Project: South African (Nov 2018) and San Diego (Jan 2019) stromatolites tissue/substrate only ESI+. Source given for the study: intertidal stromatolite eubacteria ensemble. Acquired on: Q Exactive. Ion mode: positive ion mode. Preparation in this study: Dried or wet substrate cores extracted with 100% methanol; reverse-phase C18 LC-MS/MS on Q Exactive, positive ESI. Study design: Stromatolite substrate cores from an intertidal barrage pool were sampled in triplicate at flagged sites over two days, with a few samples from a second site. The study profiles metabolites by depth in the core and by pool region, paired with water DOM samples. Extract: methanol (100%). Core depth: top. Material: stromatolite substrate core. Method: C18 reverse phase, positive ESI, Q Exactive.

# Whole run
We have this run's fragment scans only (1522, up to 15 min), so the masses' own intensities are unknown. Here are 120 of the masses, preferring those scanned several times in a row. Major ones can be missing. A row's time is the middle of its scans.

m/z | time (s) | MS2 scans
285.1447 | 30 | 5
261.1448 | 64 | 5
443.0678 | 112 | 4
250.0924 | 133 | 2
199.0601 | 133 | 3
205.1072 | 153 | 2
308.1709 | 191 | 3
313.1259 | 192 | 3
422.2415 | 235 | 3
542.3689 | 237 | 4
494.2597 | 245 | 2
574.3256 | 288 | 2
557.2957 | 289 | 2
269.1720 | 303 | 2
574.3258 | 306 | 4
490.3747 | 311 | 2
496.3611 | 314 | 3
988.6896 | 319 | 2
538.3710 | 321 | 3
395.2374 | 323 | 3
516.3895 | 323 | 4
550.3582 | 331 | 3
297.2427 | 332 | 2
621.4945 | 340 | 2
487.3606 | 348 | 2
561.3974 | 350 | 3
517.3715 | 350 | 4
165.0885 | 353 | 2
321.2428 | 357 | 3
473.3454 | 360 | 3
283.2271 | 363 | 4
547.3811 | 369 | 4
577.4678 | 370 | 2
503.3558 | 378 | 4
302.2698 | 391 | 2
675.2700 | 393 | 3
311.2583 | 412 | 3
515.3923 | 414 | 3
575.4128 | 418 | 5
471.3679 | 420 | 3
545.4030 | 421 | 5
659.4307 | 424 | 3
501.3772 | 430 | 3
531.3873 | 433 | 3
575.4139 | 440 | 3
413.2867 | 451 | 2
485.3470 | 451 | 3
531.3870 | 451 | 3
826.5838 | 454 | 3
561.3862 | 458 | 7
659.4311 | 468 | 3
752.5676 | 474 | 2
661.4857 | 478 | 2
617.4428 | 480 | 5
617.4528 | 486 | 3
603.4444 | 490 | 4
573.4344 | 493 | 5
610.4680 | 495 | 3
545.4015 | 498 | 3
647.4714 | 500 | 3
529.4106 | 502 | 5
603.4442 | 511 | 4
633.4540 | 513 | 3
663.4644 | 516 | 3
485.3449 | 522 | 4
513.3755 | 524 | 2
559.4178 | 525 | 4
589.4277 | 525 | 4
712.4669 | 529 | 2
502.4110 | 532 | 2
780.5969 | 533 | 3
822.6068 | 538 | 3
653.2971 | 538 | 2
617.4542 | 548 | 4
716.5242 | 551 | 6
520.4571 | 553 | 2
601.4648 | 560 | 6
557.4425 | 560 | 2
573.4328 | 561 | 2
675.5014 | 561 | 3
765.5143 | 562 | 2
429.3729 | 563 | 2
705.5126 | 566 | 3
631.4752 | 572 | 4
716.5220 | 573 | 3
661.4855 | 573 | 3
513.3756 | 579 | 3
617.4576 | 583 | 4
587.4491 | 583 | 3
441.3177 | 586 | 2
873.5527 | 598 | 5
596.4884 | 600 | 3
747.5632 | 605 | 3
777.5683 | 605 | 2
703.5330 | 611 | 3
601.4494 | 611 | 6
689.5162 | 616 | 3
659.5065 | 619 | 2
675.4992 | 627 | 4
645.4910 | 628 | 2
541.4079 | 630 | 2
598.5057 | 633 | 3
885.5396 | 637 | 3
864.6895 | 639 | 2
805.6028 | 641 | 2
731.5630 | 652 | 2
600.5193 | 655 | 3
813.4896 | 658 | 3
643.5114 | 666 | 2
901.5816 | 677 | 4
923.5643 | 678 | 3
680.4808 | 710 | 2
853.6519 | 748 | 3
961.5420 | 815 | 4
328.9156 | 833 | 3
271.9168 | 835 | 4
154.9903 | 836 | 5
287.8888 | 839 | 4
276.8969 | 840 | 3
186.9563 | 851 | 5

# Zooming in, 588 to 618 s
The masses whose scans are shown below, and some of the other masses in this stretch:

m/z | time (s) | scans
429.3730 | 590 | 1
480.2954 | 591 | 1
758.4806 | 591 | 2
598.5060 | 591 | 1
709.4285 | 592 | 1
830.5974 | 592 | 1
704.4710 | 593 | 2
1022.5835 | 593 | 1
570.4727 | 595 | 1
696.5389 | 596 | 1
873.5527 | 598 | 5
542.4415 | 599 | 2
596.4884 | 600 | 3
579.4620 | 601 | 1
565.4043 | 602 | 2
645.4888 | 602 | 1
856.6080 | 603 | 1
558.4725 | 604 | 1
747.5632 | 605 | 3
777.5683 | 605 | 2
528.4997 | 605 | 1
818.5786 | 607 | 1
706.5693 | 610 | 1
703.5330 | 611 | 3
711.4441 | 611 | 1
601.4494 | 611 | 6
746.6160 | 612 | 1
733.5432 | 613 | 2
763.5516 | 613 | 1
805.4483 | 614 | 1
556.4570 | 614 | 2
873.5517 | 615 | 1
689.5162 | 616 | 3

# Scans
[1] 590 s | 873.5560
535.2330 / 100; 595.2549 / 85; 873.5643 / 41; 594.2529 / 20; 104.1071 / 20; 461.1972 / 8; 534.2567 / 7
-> Ion C54H73N4O6+, likely [M+H]+ of C54H72N4O6; structure open. Class: Tetrapyrroles and derivatives.
Peaks:
595.2549: C34H35N4O6+
535.2330: C32H31N4O4+
104.1071: C5H14NO+

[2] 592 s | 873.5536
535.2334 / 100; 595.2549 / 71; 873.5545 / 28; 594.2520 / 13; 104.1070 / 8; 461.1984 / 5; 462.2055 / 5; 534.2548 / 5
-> Ion C54H73N4O6+, likely [M+H]+ of C54H72N4O6; structure open. Class: Tetrapyrroles and derivatives.
Peaks:
873.5545: precursor
595.2549: C34H35N4O6+
535.2334: C32H31N4O4+
462.2055: C31H28NO3+
104.1070: C5H14NO+

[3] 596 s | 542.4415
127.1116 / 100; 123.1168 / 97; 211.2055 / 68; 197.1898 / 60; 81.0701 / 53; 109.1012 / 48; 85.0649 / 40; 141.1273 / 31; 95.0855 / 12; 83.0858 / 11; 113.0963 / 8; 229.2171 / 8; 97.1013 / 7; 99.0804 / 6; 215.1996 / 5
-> Tentative composition C31H60NO6+.
Peaks:
229.2171: C14H29O2+
215.1996: C13H27O2+
211.2055: C14H27O+
197.1898: C13H25O+
141.1273: C9H17O+
127.1116: C8H15O+
123.1168: C9H15+
113.0963: C7H13O+
109.1012: C8H13+
99.0804: C6H11O+
97.1013: C7H13+
95.0855: C7H11+
85.0649: C5H9O+
83.0858: C6H11+
81.0701: C6H9+

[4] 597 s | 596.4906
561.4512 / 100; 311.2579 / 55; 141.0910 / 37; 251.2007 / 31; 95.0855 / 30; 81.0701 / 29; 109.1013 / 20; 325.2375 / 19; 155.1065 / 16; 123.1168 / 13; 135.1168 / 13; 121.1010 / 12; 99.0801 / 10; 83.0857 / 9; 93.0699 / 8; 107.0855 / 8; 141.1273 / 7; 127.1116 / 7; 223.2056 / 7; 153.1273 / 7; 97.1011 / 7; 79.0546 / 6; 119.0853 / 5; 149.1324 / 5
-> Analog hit: DG 31:2 | [M+NH4]+ | delta +27.9949 | +CO. Formula C35H62O6, [M+NH4]+. Treat the relationship as a lead only.
Peaks:
561.4512: C35H61O5+ (H2O + NH3 lost)
325.2375: C19H33O4+
311.2579: C19H35O3+
251.2007: C16H27O2+
223.2056: C15H27O+
155.1065: C9H15O2+
153.1273: C10H17O+
149.1324: C11H17+
141.1273: C9H17O+
141.0910: C8H13O2+
135.1168: C10H15+
127.1116: C8H15O+
123.1168: C9H15+
121.1010: C9H13+
109.1013: C8H13+
107.0855: C8H11+
97.1011: C7H13+
95.0855: C7H11+
93.0699: C7H9+
83.0857: C6H11+
81.0701: C6H9+
79.0546: C6H7+

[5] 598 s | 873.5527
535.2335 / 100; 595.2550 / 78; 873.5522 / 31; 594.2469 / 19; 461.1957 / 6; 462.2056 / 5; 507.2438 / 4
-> Ion C54H73N4O6+, likely [M+H]+ of C54H72N4O6; structure open. Class: Tetrapyrroles and derivatives.
Peaks:
873.5522: precursor
595.2550: C34H35N4O6+
594.2469: C34H34N4O6+•
535.2335: C32H31N4O4+
462.2056: C31H28NO3+

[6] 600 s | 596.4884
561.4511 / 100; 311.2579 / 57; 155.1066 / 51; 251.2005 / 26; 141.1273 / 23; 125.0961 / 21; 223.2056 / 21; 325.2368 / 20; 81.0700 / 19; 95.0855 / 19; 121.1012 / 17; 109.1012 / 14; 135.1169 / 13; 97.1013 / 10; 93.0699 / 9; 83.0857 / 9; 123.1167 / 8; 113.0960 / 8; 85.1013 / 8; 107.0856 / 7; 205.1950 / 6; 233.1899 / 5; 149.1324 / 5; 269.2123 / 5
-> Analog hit: DG 31:2 | [M+NH4]+ | delta +27.9949 | +CO. Formula C35H62O6, [M+NH4]+. Treat the relationship as a lead only.
Peaks:
561.4511: C35H61O5+ (H2O + NH3 lost)
325.2368: C19H33O4+
311.2579: C19H35O3+
269.2123: C16H29O3+
251.2005: C16H27O2+
233.1899: C16H25O+
223.2056: C15H27O+
205.1950: C15H25+
155.1066: C9H15O2+
149.1324: C11H17+
141.1273: C9H17O+
135.1169: C10H15+
125.0961: C8H13O+
123.1167: C9H15+
121.1012: C9H13+
113.0960: C7H13O+
109.1012: C8H13+
107.0856: C8H11+
97.1013: C7H13+
95.0855: C7H11+
93.0699: C7H9+
85.1013: C6H13+
83.0857: C6H11+
81.0700: C6H9+

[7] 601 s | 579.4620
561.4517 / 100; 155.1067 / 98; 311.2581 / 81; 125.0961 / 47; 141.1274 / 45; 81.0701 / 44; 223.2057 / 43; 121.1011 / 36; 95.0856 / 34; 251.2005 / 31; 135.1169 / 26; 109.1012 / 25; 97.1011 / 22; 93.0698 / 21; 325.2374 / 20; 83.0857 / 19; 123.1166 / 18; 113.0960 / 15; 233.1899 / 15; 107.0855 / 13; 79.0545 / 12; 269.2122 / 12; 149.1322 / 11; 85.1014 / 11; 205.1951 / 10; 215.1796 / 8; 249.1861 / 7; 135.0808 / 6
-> Elutes with scan 4, and together they fit one molecule, C35H62O6, as [M+NH4]+ there and [M+H]+ here. That would make the ion C35H63O6+.
Peaks:
561.4517: C35H61O5+ (H2O lost)
325.2374: C19H33O4+
311.2581: C19H35O3+
269.2122: C16H29O3+
251.2005: C16H27O2+
249.1861: C16H25O2+
233.1899: C16H25O+
223.2057: C15H27O+
215.1796: C16H23+
205.1951: C15H25+
155.1067: C9H15O2+
149.1322: C11H17+
141.1274: C9H17O+
135.1169: C10H15+
135.0808: C9H11O+
125.0961: C8H13O+
123.1166: C9H15+
121.1011: C9H13+
113.0960: C7H13O+
109.1012: C8H13+
107.0855: C8H11+
97.1011: C7H13+
95.0856: C7H11+
93.0698: C7H9+
85.1014: C6H13+
83.0857: C6H11+
81.0701: C6H9+
79.0545: C6H7+

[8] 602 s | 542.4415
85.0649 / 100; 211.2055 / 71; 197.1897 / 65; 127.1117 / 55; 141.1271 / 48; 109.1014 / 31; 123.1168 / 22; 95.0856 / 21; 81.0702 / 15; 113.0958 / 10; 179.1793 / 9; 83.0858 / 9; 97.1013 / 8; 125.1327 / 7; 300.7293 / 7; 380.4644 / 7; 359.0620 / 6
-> Tentative composition C31H60NO6+.
Peaks:
211.2055: C14H27O+
197.1897: C13H25O+
179.1793: C13H23+
141.1271: C9H17O+
127.1117: C8H15O+
125.1327: C9H17+
123.1168: C9H15+
113.0958: C7H13O+
109.1014: C8H13+
97.1013: C7H13+
95.0856: C7H11+
85.0649: C5H9O+
83.0858: C6H11+
81.0702: C6H9+

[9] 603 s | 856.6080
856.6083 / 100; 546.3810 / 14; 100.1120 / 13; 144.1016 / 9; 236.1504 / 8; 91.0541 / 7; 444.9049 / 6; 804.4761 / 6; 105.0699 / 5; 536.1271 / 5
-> Level 3: DGTS 44:12 | C54H81NO7 | [M+H]+.
Peaks:
856.6083: precursor
546.3810: C32H52NO6+
236.1504: C10H22NO5+
144.1016: C7H14NO2+
105.0699: C8H9+
100.1120: C6H14N+
91.0541: C7H7+

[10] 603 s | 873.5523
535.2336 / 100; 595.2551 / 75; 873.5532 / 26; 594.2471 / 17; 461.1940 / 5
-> Ion C54H73N4O6+, likely [M+H]+ of C54H72N4O6; structure open. Class: Tetrapyrroles and derivatives.
Peaks:
873.5532: precursor
595.2551: C34H35N4O6+
594.2471: C34H34N4O6+•
535.2336: C32H31N4O4+

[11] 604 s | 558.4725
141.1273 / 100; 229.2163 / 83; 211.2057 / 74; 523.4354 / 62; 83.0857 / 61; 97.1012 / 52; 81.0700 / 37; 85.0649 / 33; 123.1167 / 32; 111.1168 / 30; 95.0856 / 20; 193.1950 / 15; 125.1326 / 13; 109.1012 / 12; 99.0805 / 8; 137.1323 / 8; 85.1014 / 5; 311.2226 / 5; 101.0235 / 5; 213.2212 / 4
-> Ion C32H64NO6+, likely [M+NH4]+ of C32H60O6; structure open.
Peaks:
523.4354: C32H59O5+ (H2O + NH3 lost)
229.2163: C14H29O2+
213.2212: C14H29O+
211.2057: C14H27O+
193.1950: C14H25+
141.1273: C9H17O+
137.1323: C10H17+
125.1326: C9H17+
123.1167: C9H15+
111.1168: C8H15+
109.1012: C8H13+
101.0235: C4H5O3+
99.0805: C6H11O+
97.1012: C7H13+
95.0856: C7H11+
85.1014: C6H13+
85.0649: C5H9O+
83.0857: C6H11+
81.0700: C6H9+

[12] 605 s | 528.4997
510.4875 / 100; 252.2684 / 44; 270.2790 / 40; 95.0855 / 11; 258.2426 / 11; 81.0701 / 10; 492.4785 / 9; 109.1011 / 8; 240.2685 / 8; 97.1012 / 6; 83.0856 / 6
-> Tentatively the lipid Cer 32:0;O3 (C32H65NO4, [M+H]+).
Peaks:
510.4875: C32H64NO3+ (H2O lost)
492.4785: C32H62NO2+ (2 H2O lost)
270.2790: C17H36NO+
258.2426: C15H32NO2+
252.2684: C17H34N+
240.2685: C16H34N+
109.1011: C8H13+
97.1012: C7H13+
95.0855: C7H11+
83.0856: C6H11+
81.0701: C6H9+

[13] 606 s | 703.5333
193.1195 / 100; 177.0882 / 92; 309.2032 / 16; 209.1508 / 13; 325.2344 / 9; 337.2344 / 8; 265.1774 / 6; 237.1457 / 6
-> No formula scored well. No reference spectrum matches.

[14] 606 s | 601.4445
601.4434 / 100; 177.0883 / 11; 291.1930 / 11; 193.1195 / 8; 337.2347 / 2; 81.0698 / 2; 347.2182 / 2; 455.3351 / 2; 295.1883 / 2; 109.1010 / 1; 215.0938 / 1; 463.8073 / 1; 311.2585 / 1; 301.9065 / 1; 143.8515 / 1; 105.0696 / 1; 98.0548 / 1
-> Tentative composition C35H62NaO6+. This ion alone may not settle the call.
Peaks:
601.4434: precursor
347.2182: C19H32NaO4+
337.2347: C18H34NaO4+
311.2585: C19H35O3+
295.1883: C15H28NaO4+
291.1930: C16H28NaO3+
193.1195: C10H18NaO2+
177.0883: C9H14NaO2+
109.1010: C8H13+
105.0696: C8H9+
81.0698: C6H9+

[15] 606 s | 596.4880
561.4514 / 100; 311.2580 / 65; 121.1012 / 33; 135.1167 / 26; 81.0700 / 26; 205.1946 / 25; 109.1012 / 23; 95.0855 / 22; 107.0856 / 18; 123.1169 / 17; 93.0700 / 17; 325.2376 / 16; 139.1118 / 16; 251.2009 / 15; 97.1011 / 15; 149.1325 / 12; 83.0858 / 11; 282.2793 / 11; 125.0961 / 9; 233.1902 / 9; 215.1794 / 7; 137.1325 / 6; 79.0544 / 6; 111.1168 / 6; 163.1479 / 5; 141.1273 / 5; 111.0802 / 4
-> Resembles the [M+NH4]+ spectrum of DG 31:2 (m/z 568.4936); the precursor differs by +CO. So [M+NH4]+ of C35H62O6. The formula is firmer than the structure.
Peaks:
561.4514: C35H61O5+ (H2O + NH3 lost)
325.2376: C19H33O4+
311.2580: C19H35O3+
251.2009: C16H27O2+
233.1902: C16H25O+
205.1946: C15H25+
163.1479: C12H19+
149.1325: C11H17+
141.1273: C9H17O+
139.1118: C9H15O+
137.1325: C10H17+
135.1167: C10H15+
125.0961: C8H13O+
123.1169: C9H15+
121.1012: C9H13+
111.1168: C8H15+
111.0802: C7H11O+
109.1012: C8H13+
107.0856: C8H11+
97.1011: C7H13+
95.0855: C7H11+
93.0700: C7H9+
83.0858: C6H11+
81.0700: C6H9+
79.0544: C6H7+

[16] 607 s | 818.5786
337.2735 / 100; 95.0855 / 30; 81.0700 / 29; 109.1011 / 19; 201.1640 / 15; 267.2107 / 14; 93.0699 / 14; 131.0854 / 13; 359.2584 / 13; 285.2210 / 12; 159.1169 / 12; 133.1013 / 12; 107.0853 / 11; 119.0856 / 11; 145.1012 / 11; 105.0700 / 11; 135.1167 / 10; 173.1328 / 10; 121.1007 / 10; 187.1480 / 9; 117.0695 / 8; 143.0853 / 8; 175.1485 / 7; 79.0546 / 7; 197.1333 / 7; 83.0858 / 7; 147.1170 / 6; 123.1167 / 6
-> Small ions: 173.1328 C13H17+, 159.1169 C12H15+, 147.1170 C11H15+, 145.1012 C11H13+, 143.0853 C11H11+, 135.1167 C10H15+, 133.1013 C10H13+, 131.0854 C10H11+, 123.1167 C9H15+, 121.1007 C9H13+, 119.0856 C9H11+, 117.0695 C9H9+, 109.1011 C8H13+, 107.0853 C8H11+, 105.0700 C8H9+, 95.0855 C7H11+, 93.0699 C7H9+, 83.0858 C6H11+, 81.0700 C6H9+, 79.0546 C6H7+. No formula scored well. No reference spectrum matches.

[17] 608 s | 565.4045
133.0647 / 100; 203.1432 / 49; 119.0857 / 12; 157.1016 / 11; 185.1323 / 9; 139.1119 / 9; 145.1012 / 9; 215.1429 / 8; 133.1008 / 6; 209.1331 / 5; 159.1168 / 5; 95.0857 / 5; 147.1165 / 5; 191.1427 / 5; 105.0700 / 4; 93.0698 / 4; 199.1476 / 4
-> [M+H]+ of Canthaxanthin (Euglenanone) (C40H52O2); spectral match. CC(C=CC=C(C)C=CC1=C(C)C(=O)CCC1(C)C)=CC=CC=C(C)C=CC=C(C)C=CC1=C(C)C(=O)CCC1(C)C. Compound class: Lipids and lipid-like molecules / Prenol lipids.
Peaks:
215.1429: C15H19O+
209.1331: C16H17+
203.1432: C14H19O+
199.1476: C15H19+
191.1427: C13H19O+
185.1323: C14H17+
159.1168: C12H15+
157.1016: C12H13+
147.1165: C11H15+
145.1012: C11H13+
139.1119: C9H15O+
133.1008: C10H13+
133.0647: C9H9O+
119.0857: C9H11+
105.0700: C8H9+
95.0857: C7H11+
93.0698: C7H9+

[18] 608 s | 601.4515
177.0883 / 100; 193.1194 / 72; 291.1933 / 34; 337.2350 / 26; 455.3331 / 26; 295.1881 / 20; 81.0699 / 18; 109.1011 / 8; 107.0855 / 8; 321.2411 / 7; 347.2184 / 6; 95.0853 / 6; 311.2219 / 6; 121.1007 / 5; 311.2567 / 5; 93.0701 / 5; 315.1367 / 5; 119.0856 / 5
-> Small ions: 121.1007 C9H13+, 109.1011 C8H13+, 107.0855 C8H11+, 95.0853 C7H11+, 93.0701 C7H9+, 81.0699 C6H9+. No formula scored well. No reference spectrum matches.

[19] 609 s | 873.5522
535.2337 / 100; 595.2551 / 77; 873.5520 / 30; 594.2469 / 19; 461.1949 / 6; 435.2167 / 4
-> Ion C54H73N4O6+, likely [M+H]+ of C54H72N4O6; structure open. Class: Tetrapyrroles and derivatives.
Peaks:
873.5520: precursor
595.2551: C34H35N4O6+
594.2469: C34H34N4O6+•
535.2337: C32H31N4O4+
461.1949: C28H29O6+

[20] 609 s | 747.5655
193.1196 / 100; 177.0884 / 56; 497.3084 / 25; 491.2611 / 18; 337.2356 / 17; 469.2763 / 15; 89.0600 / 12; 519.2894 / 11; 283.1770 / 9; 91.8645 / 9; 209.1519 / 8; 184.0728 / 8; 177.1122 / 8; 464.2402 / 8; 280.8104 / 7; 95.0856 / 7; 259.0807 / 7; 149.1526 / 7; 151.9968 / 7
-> Small ions: 95.0856 C7H11+, 89.0600 C4H9O2+. No formula scored well. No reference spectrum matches.

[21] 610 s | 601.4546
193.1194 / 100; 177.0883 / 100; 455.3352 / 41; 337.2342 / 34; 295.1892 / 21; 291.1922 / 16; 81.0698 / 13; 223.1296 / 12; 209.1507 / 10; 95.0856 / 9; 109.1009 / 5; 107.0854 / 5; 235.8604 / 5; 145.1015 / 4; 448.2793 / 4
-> Small ions: 109.1009 C8H13+, 107.0854 C8H11+, 95.0856 C7H11+, 81.0698 C6H9+. No formula scored well. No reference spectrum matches.

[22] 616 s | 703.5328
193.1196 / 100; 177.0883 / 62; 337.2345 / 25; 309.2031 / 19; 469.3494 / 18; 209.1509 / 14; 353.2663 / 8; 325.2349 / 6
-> Candidate ion formulas, none certain: C37H76NaO10+ 0.17. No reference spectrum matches.

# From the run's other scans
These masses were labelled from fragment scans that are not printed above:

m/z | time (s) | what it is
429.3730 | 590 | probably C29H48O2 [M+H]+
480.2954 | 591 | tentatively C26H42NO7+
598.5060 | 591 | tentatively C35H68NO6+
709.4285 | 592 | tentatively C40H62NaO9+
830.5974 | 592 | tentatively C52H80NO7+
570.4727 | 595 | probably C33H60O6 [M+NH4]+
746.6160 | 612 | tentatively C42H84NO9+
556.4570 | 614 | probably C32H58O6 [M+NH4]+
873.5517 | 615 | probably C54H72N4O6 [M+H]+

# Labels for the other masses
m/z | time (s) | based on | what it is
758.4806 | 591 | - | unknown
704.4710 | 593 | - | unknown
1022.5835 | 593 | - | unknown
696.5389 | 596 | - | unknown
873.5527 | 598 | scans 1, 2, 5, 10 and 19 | probably C54H72N4O6 [M+H]+
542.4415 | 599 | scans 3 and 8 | tentatively C31H60NO6+
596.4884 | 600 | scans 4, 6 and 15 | probably C35H62O6 [M+NH4]+
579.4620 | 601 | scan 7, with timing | probably [M+H]+ of the molecule that gives 596.4884 (C35H62O6)
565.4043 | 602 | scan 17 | putatively Canthaxanthin (Euglenanone), C40H52O2 [M+H]+
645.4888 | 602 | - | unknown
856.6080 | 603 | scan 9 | DGTS 44:12, C54H81NO7 [M+H]+
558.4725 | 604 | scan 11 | probably C32H60O6 [M+NH4]+
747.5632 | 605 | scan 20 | unknown
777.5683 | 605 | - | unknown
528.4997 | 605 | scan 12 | tentatively Cer 32:0;O3, C32H65NO4 [M+H]+
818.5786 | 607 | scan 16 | unknown
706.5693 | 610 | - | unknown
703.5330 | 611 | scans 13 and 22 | unknown
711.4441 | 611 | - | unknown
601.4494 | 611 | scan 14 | tentatively C35H62NaO6+
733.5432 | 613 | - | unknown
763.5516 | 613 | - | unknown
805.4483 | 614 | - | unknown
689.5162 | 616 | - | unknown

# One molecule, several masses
- At 600 s, 2 masses probably come from one molecule, C35H62O6: 596.4884 [M+NH4]+ and 579.4620 [M+H]+.